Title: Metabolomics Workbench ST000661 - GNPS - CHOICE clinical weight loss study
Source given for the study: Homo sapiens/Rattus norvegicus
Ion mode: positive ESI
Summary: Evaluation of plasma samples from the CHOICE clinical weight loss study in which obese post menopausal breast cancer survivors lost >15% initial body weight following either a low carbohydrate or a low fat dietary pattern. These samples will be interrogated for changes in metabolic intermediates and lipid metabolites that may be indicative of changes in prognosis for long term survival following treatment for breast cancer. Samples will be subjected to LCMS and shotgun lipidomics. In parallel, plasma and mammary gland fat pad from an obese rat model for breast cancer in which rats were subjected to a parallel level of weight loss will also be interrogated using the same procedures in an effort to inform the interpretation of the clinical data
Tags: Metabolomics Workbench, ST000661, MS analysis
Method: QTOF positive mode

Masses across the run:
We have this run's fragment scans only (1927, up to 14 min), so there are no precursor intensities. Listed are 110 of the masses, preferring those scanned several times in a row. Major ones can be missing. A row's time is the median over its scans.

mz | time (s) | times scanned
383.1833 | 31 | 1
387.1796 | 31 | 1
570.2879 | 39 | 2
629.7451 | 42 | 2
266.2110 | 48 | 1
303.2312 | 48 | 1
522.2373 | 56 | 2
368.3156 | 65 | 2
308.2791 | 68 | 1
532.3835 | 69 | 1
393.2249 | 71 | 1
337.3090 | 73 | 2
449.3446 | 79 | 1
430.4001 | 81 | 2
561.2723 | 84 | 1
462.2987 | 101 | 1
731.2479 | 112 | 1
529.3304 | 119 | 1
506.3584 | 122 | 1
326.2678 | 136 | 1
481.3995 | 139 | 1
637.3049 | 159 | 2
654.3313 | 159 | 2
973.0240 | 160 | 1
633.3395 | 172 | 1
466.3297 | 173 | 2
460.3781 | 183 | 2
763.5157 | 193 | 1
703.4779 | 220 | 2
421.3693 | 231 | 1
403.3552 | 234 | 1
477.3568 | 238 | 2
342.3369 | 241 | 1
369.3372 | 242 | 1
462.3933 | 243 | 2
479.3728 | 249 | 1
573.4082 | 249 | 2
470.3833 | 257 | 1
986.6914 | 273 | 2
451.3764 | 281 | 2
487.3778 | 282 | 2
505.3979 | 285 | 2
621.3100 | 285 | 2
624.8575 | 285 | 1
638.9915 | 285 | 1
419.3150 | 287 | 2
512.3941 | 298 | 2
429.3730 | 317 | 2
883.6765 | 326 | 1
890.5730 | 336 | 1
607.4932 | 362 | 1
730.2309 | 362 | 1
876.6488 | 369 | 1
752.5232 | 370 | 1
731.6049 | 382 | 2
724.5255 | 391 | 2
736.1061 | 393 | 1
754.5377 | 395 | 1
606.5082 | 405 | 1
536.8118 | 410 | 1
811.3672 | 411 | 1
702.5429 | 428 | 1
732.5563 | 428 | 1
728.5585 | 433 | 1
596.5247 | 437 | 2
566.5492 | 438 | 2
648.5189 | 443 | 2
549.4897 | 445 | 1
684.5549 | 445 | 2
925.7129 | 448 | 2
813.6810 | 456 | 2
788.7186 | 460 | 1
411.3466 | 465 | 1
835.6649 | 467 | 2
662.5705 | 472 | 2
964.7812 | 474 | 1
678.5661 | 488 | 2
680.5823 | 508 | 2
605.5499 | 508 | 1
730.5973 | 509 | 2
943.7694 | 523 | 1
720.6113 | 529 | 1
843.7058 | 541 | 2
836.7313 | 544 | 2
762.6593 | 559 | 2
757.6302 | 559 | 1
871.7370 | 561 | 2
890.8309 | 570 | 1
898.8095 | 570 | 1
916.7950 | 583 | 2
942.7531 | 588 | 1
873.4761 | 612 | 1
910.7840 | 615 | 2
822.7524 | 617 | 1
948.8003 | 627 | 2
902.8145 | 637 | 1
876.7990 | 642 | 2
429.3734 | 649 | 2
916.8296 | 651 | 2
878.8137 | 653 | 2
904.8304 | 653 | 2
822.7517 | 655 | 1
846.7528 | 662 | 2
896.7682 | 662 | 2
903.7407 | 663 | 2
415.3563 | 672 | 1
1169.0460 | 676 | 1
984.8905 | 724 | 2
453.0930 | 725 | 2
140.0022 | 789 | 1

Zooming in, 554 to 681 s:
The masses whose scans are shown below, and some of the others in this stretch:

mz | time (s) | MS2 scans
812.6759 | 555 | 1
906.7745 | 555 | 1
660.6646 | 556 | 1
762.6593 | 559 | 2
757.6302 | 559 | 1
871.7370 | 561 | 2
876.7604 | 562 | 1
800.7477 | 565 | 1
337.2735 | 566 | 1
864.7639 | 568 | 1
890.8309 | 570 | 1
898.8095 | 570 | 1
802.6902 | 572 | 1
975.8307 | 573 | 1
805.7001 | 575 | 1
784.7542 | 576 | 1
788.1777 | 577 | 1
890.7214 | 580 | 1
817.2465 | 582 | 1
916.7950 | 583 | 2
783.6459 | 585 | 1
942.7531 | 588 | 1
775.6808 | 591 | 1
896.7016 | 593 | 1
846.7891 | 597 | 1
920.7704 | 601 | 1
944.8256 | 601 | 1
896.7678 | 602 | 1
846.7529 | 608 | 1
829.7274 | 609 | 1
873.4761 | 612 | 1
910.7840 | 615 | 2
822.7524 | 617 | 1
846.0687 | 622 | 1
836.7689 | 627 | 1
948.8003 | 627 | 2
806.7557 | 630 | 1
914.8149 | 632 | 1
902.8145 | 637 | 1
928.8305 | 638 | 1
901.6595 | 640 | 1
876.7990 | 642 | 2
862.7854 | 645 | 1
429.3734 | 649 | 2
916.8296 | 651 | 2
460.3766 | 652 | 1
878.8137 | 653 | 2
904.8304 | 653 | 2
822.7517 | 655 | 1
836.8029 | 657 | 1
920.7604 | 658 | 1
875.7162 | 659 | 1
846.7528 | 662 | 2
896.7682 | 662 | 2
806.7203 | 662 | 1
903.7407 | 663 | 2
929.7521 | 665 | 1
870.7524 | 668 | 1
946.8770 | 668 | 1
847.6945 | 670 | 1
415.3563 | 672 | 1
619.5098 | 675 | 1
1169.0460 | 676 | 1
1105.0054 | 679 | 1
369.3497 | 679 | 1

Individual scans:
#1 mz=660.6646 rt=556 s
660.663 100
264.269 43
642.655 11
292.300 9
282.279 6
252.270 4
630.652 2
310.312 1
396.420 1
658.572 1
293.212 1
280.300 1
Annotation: [M+H-H2O]+ of Cer 18:1;O2/26:0, C44H87NO3 (rule-based lipid annotation).
Assigned peaks:
  m/z 252.270 C17H34N+
  m/z 264.269 C18H34N+
  m/z 282.279 C18H36NO+
  m/z 292.300 C20H38N+
  m/z 642.655 C44H84NO+ (loss of H2O)
  m/z 660.663 C44H86NO2+ precursor

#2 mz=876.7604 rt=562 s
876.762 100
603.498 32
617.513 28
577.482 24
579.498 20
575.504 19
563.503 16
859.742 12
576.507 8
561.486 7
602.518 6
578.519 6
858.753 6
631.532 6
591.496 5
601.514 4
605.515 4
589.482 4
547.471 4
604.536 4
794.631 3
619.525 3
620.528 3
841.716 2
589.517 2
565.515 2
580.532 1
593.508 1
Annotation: The ion is C54H102NO7+. Confidence 0.95. Likely class: Glycerolipids.
Assigned peaks:
  m/z 547.471 C35H63O4+
  m/z 561.486 C36H65O4+
  m/z 563.503 C36H67O4+
  m/z 575.504 C37H67O4+
  m/z 577.482 C36H65O5+
  m/z 579.498 C36H67O5+
  m/z 580.532 C36H70NO4+
  m/z 589.482 C37H65O5+
  m/z 589.517 C38H69O4+
  m/z 602.518 C38H68NO4+
  m/z 603.498 C38H67O5+
  m/z 605.515 C38H69O5+
  m/z 617.513 C39H69O5+
  m/z 620.528 C38H70NO5+
  m/z 631.532 C40H71O5+
  m/z 858.753 C54H100NO6+ (loss of H2O)
  m/z 859.742 C54H99O7+ (loss of NH3)
  m/z 876.762 C54H102NO7+ precursor

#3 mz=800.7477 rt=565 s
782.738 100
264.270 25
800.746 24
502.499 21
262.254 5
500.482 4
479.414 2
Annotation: C52H98NO4+; most likely C52H97NO4 as [M+H]+. No structure assigned. Confidence 0.90.
Assigned peaks:
  m/z 262.254 C18H32N+
  m/z 264.270 C18H34N+
  m/z 502.499 C34H64NO+
  m/z 782.738 C52H96NO3+ (loss of H2O)
  m/z 800.746 C52H98NO4+ precursor
Chance of each structure for C52H97NO4 [M+H]+:
  CCCCCC=CCC=CCCCCCCCC(=O)OCC(NC(=O)CCCCCCCCCCCCCCC)C(O)C=CCCCCCCCCCCCCC (in silico): 0.18
  not listed: 0.82

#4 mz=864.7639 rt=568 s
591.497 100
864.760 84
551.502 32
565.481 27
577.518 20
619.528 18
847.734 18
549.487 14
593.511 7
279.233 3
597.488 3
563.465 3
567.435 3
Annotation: Level 3: C53H98O7 | [M+NH4]+ | TG 50:2;O or isomer. Compound class: triacylglycerol.
Assigned peaks:
  m/z 279.233 C18H31O2+
  m/z 549.487 C35H65O4+
  m/z 551.502 C35H67O4+
  m/z 563.465 C35H63O5+
  m/z 591.497 C37H67O5+
  m/z 864.760 C53H102NO7+ precursor

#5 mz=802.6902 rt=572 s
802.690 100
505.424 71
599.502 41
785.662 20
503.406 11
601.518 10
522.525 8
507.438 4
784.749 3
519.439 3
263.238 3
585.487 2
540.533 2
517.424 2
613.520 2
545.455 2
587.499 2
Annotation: Lipid: TG 47:4 (C50H88O6, [M+NH4]+).
Assigned peaks:
  m/z 505.424 C32H57O4+
  m/z 522.525 C34H68NO2+
  m/z 599.502 C39H67O4+
  m/z 601.518 C39H69O4+
  m/z 802.690 C50H92NO6+ precursor

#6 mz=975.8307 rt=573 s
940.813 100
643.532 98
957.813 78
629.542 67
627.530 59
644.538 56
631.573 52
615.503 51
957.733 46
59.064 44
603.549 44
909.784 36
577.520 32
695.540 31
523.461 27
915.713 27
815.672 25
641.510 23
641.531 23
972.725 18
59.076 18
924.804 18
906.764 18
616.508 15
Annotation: The ion is C59H111N2O8+. This ion alone may not settle the call.

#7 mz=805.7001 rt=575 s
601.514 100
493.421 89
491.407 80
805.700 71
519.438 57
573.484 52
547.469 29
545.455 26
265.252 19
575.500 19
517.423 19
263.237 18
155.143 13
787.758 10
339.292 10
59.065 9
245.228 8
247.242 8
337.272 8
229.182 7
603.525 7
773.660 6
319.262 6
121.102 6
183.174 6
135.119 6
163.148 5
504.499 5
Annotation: Fragments with one fitting formula: 163.148 C12H19+, 155.143 C10H19O+.

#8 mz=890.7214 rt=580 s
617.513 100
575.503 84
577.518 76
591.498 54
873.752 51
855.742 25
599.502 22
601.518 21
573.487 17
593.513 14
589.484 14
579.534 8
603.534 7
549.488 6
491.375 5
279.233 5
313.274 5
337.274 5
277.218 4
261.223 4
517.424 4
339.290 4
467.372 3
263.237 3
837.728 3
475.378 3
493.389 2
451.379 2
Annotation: Ion formula probably C57H96NO6+.
Assigned peaks:
  m/z 261.223 C18H29O+
  m/z 277.218 C18H29O2+
  m/z 279.233 C18H31O2+
  m/z 313.274 C19H37O3+
  m/z 337.274 C21H37O3+
  m/z 491.375 C30H51O5+
  m/z 549.488 C35H65O4+
  m/z 573.487 C37H65O4+
  m/z 575.503 C37H67O4+
  m/z 577.518 C37H69O4+
  m/z 579.534 C37H71O4+
  m/z 589.484 C37H65O5+
  m/z 591.498 C37H67O5+
  m/z 593.513 C37H69O5+
  m/z 599.502 C39H67O4+
  m/z 601.518 C39H69O4+
  m/z 603.534 C39H71O4+
  m/z 617.513 C39H69O5+

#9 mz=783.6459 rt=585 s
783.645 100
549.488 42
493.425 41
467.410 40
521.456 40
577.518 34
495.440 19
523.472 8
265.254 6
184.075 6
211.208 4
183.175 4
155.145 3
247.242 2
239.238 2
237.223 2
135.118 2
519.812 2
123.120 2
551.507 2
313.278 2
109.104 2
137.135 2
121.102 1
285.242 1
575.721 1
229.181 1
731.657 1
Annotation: Ion formula probably C48H88NaO6+. Confidence 0.53.
Assigned peaks:
  m/z 183.175 C12H23O+
  m/z 239.238 C16H31O+
  m/z 247.242 C18H31+
  m/z 265.254 C18H33O+
  m/z 783.645 C48H88NaO6+ precursor

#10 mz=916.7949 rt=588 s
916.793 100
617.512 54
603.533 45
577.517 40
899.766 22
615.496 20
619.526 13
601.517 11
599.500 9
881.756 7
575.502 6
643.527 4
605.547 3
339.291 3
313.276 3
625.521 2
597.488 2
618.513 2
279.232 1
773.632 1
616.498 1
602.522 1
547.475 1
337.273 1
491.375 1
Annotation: C57H106NO7+; most likely C57H102O7 as [M+NH4]+. No structure assigned. Confidence 0.95. Likely class: Glycerolipids.
Assigned peaks:
  m/z 313.276 C19H37O3+
  m/z 339.291 C21H39O3+
  m/z 575.502 C37H67O4+
  m/z 577.517 C37H69O4+
  m/z 603.533 C39H71O4+
  m/z 615.496 C39H67O5+
  m/z 617.512 C39H69O5+
  m/z 643.527 C41H71O5+
  m/z 881.756 C57H101O6+ (loss of H2O + NH3)
  m/z 899.766 C57H103O7+ (loss of NH3)
  m/z 916.793 C57H106NO7+ precursor

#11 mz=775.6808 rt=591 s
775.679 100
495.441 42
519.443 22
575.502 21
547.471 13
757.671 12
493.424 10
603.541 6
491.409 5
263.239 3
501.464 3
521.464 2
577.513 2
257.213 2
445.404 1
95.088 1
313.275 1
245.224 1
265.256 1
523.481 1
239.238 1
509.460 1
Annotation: C49H91O6+; most likely C49H90O6 as [M+H]+. No structure assigned. Confidence 0.99. Likely class: Glycerolipids.
Assigned peaks:
  m/z 263.239 C18H31O+
  m/z 491.409 C31H55O4+
  m/z 493.424 C31H57O4+
  m/z 495.441 C31H59O4+
  m/z 519.443 C33H59O4+
  m/z 547.471 C35H63O4+
  m/z 575.502 C37H67O4+
  m/z 757.671 C49H89O5+ (loss of H2O)
  m/z 775.679 C49H91O6+ precursor

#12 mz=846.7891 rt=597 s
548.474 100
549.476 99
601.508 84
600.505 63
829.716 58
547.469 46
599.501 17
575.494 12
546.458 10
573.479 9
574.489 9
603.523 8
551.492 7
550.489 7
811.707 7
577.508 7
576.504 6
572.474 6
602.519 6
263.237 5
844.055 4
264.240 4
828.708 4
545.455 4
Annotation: Ion formula probably C54H104NO5+. This ion alone may not settle the call. Some main peaks are unassigned, so the spectrum may be mixed.

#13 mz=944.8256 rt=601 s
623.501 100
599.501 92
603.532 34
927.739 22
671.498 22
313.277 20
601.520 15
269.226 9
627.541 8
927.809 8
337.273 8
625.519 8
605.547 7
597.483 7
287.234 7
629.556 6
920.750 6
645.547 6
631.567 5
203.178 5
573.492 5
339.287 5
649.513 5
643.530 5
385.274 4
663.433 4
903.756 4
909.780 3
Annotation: The ion is C59H110NO7+. A better scan would help confirm this.

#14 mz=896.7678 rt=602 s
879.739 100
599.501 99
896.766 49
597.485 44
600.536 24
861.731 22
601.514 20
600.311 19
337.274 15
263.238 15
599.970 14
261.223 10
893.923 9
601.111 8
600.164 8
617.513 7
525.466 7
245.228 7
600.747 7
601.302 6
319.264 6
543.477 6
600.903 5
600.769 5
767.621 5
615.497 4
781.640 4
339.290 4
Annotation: The ion is C57H102NO6+. Confidence 1.00. Likely class: Glycerolipids.
Assigned peaks:
  m/z 245.228 C18H29+
  m/z 261.223 C18H29O+
  m/z 263.238 C18H31O+
  m/z 319.264 C21H35O2+
  m/z 337.274 C21H37O3+
  m/z 339.290 C21H39O3+
  m/z 525.466 C36H61O2+
  m/z 543.477 C36H63O3+
  m/z 597.485 C39H65O4+
  m/z 599.501 C39H67O4+
  m/z 600.536 C39H70NO3+
  m/z 615.497 C39H67O5+
  m/z 617.513 C39H69O5+
  m/z 767.621 C49H83O6+
  m/z 861.731 C57H97O5+ (loss of H2O + NH3)
  m/z 896.766 C57H102NO6+ precursor

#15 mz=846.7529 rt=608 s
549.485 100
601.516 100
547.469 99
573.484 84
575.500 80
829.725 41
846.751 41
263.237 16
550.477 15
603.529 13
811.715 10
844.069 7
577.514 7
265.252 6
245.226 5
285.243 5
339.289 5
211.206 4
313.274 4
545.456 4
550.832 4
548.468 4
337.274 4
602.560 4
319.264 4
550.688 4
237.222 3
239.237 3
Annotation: triacylglycerol; TG 50:3; C53H96O6; [M+NH4]+. Sum composition; the individual chains are not resolved.
Assigned peaks:
  m/z 211.206 C14H27O+
  m/z 245.226 C18H29+
  m/z 263.237 C18H31O+
  m/z 265.252 C18H33O+
  m/z 285.243 C17H33O3+
  m/z 313.274 C19H37O3+
  m/z 339.289 C21H39O3+
  m/z 545.456 C35H61O4+
  m/z 811.715 C53H95O5+ (loss of H2O + NH3)
  m/z 829.725 C53H97O6+ (loss of NH3)
  m/z 846.751 C53H100NO6+ precursor

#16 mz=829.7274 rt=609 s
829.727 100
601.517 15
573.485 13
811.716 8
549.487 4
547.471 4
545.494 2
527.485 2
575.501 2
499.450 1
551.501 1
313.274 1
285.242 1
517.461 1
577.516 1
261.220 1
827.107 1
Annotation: Comes out with scan 15, and the two masses fit one molecule, C53H96O6, as [M+NH4]+ there and [M+H]+ here. So this ion is probably C53H97O6+.
Assigned peaks:
  m/z 261.220 C18H29O+
  m/z 285.242 C17H33O3+
  m/z 313.274 C19H37O3+
  m/z 499.450 C34H59O2+
  m/z 517.461 C34H61O3+
  m/z 527.485 C36H63O2+
  m/z 545.494 C36H65O3+
  m/z 547.471 C35H63O4+
  m/z 549.487 C35H65O4+
  m/z 601.517 C39H69O4+
  m/z 811.716 C53H95O5+ (loss of H2O)
  m/z 829.727 C53H97O6+ precursor

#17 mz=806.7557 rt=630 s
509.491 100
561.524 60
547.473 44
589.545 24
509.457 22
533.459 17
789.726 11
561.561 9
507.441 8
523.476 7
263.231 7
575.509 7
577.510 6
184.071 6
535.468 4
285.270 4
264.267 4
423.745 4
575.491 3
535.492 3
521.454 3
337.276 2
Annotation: The ion is C51H100NO5+. Confidence 1.00. Likely class: Glycerolipids.
Assigned peaks:
  m/z 507.441 C32H59O4+
  m/z 509.457 C32H61O4+
  m/z 509.491 C33H65O3+
  m/z 561.524 C37H69O3+
  m/z 561.561 C38H73O2+
  m/z 589.545 C38H71NO3+•

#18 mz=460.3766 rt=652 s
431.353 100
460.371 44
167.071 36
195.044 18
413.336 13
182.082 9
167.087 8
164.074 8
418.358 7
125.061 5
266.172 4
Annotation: Formula candidates: C29H50NO3+, score 0.57. If right, neutral C29H49NO3, [M+H]+. Under C29H50NO3+: fragment formulas: 431.353 C28H47O3+, 182.082 C9H12NO3+, 167.071 C9H11O3+.

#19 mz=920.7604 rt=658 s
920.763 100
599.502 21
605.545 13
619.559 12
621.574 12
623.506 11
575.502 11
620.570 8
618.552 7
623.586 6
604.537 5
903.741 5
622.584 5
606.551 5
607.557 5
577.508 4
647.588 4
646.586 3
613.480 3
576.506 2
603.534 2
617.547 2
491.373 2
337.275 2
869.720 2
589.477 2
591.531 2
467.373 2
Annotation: Ion formula probably C57H103NNaO6+. This ion alone may not settle the call. Confidence 0.83.
Assigned peaks:
  m/z 337.275 C21H37O3+
  m/z 591.531 C36H72NaO4+
  m/z 613.480 C37H66NaO5+
  m/z 617.547 C38H74NaO4+
  m/z 623.506 C41H67O4+
  m/z 647.588 C41H77NO4+•
  m/z 903.741 C57H100NaO6+ (loss of NH3)
  m/z 920.763 C57H103NNaO6+ precursor

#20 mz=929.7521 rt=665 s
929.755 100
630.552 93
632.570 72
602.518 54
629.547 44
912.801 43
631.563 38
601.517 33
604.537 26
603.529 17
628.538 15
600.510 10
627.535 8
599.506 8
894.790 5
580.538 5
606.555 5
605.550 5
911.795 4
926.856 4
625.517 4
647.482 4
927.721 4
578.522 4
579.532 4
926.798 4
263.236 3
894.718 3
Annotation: Ion formula probably C59H102NaO6+.

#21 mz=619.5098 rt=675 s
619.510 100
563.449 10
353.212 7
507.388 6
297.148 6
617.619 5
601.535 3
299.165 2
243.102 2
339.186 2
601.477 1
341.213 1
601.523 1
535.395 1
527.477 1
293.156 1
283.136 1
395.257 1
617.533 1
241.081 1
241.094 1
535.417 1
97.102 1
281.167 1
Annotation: Losses from the precursor: C4H8 to 563.449. Fragments with one fitting formula: 97.102 C7H13+.

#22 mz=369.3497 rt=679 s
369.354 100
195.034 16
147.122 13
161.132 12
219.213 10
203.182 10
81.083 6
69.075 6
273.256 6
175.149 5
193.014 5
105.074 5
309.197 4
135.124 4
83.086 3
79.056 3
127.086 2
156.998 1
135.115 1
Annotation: Ion formula probably C27H45+. A better scan would help confirm this.

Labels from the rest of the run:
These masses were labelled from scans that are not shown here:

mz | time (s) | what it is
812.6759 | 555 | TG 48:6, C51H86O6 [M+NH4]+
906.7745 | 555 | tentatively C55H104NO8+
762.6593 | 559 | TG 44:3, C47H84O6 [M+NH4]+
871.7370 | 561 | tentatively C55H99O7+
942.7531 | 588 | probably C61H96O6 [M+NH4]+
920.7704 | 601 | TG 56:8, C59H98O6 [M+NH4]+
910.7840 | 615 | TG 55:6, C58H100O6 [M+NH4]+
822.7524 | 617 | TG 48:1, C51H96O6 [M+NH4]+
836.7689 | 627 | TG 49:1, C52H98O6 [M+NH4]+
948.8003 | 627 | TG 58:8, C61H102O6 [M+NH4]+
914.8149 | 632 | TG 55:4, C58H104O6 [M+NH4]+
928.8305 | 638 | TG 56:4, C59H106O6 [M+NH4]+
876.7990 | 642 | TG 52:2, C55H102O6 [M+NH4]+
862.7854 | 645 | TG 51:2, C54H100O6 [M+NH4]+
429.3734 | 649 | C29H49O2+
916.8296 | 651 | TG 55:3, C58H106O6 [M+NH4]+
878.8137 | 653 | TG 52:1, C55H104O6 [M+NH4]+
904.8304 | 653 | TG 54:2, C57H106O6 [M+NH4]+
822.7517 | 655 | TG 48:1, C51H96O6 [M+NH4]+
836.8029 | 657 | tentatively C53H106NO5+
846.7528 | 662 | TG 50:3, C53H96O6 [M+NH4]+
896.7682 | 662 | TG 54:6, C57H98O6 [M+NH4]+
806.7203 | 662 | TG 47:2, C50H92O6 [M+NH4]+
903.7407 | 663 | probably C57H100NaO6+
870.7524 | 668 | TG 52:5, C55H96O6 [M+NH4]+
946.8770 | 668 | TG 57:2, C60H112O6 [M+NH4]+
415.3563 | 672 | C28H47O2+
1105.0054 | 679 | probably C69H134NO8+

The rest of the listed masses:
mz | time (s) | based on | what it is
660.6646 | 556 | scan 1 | Cer 18:1;O2/26:0, C44H87NO3 [M+H-H2O]+
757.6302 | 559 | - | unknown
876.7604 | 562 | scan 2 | C54H102NO7+
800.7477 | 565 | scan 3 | probably C52H97NO4 [M+H]+
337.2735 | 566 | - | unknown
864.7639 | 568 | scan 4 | tentatively TG 50:2;O or an isomer, C53H98O7 [M+NH4]+
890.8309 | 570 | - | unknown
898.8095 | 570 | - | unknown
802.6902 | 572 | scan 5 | TG 47:4, C50H88O6 [M+NH4]+
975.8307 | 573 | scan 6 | probably C59H111N2O8+
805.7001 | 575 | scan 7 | unknown
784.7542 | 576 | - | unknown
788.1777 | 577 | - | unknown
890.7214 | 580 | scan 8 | tentatively C57H96NO6+
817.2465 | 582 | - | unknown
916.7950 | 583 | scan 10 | probably C57H102O7 [M+NH4]+
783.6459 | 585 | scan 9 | tentatively C48H88NaO6+
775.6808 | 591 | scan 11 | probably C49H90O6 [M+H]+
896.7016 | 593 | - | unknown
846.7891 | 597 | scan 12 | tentatively C54H104NO5+ (the spectrum may be mixed)
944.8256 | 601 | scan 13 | probably C59H110NO7+
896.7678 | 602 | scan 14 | C57H102NO6+
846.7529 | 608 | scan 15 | TG 50:3, C53H96O6 [M+NH4]+
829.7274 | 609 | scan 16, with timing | probably [M+H]+ of the molecule that gives 846.7529 (TG 50:3)
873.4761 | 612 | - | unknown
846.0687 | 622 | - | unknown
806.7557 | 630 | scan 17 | C51H100NO5+
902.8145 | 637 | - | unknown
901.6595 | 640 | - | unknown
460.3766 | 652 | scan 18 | unknown
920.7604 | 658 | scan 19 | tentatively C57H103NNaO6+
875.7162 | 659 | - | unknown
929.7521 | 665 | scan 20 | tentatively C59H102NaO6+
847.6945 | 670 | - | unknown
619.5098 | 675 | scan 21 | unknown
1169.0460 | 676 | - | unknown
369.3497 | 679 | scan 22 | tentatively C27H45+

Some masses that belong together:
- At 608 s, 2 masses probably come from one molecule, TG 50:3 (C53H96O6): 846.7529 [M+NH4]+ and 829.7274 [M+H]+.